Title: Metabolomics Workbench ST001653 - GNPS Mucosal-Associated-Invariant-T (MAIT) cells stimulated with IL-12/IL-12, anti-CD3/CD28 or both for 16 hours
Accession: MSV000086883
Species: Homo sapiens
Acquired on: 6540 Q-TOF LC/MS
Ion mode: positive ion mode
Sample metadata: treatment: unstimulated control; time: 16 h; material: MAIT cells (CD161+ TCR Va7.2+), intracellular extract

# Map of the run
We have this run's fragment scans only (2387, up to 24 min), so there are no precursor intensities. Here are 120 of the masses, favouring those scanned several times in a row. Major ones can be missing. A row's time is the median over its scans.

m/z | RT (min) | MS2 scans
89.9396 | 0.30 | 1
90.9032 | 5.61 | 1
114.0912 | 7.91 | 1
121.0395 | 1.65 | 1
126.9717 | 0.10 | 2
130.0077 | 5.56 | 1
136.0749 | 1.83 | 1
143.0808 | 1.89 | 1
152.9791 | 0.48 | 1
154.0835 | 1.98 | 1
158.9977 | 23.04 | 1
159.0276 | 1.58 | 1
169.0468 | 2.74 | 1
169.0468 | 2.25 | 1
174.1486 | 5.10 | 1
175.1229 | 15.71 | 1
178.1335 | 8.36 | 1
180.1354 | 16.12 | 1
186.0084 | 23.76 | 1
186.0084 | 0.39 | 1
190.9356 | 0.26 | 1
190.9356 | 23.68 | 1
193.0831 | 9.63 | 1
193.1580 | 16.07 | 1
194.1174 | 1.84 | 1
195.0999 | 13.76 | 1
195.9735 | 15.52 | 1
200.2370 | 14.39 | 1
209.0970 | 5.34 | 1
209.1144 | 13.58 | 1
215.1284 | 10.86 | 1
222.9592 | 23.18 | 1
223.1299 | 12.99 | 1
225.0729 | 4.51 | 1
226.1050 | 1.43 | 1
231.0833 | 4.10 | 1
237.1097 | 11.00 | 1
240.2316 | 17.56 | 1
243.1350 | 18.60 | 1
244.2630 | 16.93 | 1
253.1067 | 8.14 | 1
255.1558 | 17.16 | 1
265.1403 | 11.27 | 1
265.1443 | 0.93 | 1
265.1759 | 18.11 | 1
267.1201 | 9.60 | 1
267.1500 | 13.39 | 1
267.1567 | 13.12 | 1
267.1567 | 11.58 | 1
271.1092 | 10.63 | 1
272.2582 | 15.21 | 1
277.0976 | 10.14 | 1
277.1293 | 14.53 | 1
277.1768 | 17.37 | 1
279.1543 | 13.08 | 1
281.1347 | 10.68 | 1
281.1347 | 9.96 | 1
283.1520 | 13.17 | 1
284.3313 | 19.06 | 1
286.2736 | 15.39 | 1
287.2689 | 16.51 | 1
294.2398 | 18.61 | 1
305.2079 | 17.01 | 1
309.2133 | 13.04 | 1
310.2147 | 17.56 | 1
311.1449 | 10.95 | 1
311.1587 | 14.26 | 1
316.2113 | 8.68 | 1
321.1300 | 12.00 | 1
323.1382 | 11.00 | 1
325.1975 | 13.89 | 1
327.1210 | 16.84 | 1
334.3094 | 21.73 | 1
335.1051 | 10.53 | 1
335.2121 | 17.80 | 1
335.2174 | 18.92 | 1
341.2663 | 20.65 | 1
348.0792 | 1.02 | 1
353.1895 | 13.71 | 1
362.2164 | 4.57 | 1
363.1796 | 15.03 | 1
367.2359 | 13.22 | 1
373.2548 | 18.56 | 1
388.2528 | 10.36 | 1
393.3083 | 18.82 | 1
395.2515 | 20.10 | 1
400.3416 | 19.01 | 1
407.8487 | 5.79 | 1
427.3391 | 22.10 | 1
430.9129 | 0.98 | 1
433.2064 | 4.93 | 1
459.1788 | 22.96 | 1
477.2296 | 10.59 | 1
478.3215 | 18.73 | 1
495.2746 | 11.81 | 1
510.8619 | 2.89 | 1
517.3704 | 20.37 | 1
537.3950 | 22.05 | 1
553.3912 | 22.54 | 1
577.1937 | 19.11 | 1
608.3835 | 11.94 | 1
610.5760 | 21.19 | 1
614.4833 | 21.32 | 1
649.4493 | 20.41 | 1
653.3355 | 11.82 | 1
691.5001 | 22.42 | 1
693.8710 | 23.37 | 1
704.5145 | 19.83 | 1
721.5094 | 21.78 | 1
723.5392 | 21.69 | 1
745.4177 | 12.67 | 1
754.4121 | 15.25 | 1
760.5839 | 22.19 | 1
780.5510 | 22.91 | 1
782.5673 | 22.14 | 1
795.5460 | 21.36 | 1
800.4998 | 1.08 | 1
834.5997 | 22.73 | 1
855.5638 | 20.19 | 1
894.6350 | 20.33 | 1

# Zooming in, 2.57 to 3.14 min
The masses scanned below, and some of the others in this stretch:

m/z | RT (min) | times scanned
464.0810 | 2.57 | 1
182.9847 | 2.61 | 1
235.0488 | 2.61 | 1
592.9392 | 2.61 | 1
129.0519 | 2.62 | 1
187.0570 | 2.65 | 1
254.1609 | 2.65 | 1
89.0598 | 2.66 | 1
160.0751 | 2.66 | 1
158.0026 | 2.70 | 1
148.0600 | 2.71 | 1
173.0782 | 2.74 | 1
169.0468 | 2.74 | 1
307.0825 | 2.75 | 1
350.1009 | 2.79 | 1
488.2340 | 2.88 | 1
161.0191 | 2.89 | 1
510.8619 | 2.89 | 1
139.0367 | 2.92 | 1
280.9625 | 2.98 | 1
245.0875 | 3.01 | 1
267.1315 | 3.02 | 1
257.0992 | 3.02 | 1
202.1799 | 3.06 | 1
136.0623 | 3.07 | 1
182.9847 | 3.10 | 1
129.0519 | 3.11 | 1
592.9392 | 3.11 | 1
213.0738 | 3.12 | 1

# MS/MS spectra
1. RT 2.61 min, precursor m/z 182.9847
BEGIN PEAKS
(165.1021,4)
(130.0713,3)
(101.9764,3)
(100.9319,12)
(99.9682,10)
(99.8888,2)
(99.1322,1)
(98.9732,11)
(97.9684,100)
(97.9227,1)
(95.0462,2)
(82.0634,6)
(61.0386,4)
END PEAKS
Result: Reads as inorganic or metal-containing ion. (p = 0.80)

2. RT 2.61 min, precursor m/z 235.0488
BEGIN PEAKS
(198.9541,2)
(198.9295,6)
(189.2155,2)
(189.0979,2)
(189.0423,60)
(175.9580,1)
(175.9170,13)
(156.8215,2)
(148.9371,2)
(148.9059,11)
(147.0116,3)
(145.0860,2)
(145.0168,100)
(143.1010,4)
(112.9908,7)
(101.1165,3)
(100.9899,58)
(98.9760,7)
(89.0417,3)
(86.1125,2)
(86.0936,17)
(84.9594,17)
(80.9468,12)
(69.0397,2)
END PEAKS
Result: Reads as calcium adduct ion (CaC7H15O6+). (p = 0.58)

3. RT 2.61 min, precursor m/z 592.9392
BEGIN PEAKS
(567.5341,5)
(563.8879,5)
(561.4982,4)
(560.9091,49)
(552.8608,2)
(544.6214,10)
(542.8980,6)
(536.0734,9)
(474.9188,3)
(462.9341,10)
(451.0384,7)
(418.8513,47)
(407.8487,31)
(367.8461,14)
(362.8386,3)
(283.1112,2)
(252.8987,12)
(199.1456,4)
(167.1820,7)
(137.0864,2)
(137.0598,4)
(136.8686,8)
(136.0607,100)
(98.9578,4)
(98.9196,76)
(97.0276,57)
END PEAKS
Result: Reads as inorganic or metal-containing ion. (p = 0.65)

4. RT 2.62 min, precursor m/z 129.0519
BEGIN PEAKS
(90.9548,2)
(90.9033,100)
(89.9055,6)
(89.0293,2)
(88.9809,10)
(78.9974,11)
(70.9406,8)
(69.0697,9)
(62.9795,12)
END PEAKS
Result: Reads as inorganic or metal-containing ion. A better scan would help confirm this. (p = 0.78)

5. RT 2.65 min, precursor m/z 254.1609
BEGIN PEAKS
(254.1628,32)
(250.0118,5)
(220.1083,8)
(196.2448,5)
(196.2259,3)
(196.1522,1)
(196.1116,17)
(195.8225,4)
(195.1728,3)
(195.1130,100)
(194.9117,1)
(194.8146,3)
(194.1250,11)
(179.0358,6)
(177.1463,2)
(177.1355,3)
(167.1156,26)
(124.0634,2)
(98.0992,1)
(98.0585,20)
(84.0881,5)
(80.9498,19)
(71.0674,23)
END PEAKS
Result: Tentatively Verpacamide A, NC(N)=NCCCC1NC(=O)C2CCCN2C1=O or a related isomer (C11H19N5O2, [M+H]+). (p = 0.62) Likely class: Carboxylic acids and derivatives. A better scan would help confirm this.

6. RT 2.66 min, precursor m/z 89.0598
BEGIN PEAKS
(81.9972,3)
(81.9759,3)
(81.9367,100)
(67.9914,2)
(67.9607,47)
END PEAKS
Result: Ion C4H9O2+, likely [M+H]+ of C4H8O2; structure open. Much of the strong signal is not assigned to this ion.

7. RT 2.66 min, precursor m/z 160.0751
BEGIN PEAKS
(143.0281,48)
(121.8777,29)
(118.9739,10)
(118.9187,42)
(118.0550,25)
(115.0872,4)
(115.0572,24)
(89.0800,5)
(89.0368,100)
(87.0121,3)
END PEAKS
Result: Best ion formula, uncertain: C10H10NO+. Much of the strong signal is not assigned to this ion.

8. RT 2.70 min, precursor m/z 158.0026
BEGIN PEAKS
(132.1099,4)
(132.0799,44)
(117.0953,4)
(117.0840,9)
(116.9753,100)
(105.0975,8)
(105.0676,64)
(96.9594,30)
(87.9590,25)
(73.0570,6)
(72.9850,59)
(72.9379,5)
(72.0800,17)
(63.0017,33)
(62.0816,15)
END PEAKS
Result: Reads as inorganic or metal-containing ion. A better scan would help confirm this. (p = 0.78)

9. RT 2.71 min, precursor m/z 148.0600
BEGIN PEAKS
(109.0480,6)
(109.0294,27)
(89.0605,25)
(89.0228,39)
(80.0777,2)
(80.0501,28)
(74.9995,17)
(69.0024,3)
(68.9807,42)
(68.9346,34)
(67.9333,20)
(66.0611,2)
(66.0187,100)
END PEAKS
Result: Fragment formulas: 89.0605 C4H9O2+, 89.0228 C3H5O3+. The ion is C5H10NO4+.

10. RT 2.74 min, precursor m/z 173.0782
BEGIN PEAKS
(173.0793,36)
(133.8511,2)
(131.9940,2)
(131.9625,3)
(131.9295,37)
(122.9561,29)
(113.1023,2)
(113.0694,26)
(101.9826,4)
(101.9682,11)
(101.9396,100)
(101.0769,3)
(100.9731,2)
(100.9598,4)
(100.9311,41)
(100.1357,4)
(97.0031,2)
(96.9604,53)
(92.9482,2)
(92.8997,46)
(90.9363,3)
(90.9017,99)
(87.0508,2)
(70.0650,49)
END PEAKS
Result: Reads as inorganic or metal-containing ion. (p = 0.80)

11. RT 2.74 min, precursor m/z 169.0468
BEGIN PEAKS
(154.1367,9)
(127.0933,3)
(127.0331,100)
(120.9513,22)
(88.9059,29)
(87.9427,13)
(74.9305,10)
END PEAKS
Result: Best ion formula, uncertain: C6H10NaO4+. A better scan would help confirm this. Much of the strong signal is not assigned to this ion.

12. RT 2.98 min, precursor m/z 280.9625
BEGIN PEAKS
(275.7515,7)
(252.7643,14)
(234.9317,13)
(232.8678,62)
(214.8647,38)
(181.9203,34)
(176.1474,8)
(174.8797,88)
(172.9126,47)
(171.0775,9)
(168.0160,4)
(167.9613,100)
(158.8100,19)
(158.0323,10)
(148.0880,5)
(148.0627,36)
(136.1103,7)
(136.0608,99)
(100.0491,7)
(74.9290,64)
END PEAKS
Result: Reads as inorganic or metal-containing ion. (p = 0.65)

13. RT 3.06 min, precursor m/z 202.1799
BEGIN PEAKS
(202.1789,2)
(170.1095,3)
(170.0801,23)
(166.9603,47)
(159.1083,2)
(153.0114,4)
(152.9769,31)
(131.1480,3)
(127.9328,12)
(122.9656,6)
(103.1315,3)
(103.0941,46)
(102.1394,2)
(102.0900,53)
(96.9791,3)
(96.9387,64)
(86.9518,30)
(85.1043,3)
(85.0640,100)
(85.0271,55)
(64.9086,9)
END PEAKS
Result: The ion is C11H24NO2+. Much of the strong signal is not assigned to this ion.

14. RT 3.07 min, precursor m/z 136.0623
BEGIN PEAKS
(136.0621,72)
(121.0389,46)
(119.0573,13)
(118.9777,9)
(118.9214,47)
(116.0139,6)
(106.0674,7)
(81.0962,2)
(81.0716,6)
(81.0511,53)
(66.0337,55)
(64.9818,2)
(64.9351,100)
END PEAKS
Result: Best ion formula, uncertain: C5H6N5+. A better scan would help confirm this. Much of the strong signal is not assigned to this ion.

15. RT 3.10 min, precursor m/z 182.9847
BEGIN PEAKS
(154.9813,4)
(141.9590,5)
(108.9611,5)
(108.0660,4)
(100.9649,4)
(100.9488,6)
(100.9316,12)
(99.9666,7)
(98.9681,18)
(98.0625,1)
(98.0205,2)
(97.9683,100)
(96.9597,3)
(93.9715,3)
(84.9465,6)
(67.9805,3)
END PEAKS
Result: Reads as inorganic or metal-containing ion. (p = 0.80)

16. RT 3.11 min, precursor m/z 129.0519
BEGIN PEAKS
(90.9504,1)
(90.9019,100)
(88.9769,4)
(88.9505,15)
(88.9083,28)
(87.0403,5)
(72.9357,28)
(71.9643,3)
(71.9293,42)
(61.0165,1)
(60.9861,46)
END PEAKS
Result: Reads as inorganic or metal-containing ion. (p = 0.80)

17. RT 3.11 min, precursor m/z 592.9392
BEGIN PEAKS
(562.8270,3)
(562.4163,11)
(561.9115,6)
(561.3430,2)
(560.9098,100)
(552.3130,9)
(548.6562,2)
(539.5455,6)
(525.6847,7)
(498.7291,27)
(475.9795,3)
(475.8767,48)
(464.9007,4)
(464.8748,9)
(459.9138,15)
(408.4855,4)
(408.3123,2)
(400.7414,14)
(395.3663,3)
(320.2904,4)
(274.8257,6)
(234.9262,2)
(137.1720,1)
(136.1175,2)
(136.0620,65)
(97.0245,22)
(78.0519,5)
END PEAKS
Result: Reads as inorganic or metal-containing ion. (p = 0.65)

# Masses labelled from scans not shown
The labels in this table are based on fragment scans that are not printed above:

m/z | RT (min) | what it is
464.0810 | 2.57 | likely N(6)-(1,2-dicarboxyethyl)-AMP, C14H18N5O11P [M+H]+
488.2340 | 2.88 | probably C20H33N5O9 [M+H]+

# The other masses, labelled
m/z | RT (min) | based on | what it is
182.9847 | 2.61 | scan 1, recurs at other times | probably an inorganic or metal-containing ion (perhaps background, or a peak's tail)
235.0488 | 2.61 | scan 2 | probably a calcium adduct ion
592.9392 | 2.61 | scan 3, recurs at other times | probably an inorganic or metal-containing ion (perhaps background, or a peak's tail)
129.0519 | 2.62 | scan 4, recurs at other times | probably an inorganic or metal-containing ion (perhaps background, or a peak's tail)
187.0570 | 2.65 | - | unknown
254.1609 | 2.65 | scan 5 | tentatively Verpacamide A or an isomer, C11H19N5O2 [M+H]+
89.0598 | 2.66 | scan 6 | probably C4H8O2 [M+H]+ (the spectrum may be mixed)
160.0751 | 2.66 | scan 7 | tentatively C10H10NO+ (the spectrum may be mixed)
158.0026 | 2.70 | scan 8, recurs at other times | probably an inorganic or metal-containing ion (perhaps background, or a peak's tail)
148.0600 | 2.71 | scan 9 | probably C5H10NO4+
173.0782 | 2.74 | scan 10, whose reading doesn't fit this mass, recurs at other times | unknown (perhaps background, or a peak's tail)
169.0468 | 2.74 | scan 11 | tentatively C6H10NaO4+ (the spectrum may be mixed)
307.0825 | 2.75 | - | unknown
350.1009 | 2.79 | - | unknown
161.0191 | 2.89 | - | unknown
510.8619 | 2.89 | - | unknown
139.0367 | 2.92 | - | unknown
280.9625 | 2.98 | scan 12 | probably an inorganic or metal-containing ion
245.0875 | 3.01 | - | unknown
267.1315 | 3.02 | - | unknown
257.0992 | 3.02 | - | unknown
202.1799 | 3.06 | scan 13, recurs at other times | probably C11H24NO2+ (the spectrum may be mixed) (perhaps background, or a peak's tail)
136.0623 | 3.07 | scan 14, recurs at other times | tentatively C5H6N5+ (the spectrum may be mixed) (perhaps background, or a peak's tail)
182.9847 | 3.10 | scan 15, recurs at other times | probably an inorganic or metal-containing ion (perhaps background, or a peak's tail)
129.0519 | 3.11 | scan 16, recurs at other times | probably an inorganic or metal-containing ion (perhaps background, or a peak's tail)
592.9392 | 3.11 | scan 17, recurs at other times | probably an inorganic or metal-containing ion (perhaps background, or a peak's tail)
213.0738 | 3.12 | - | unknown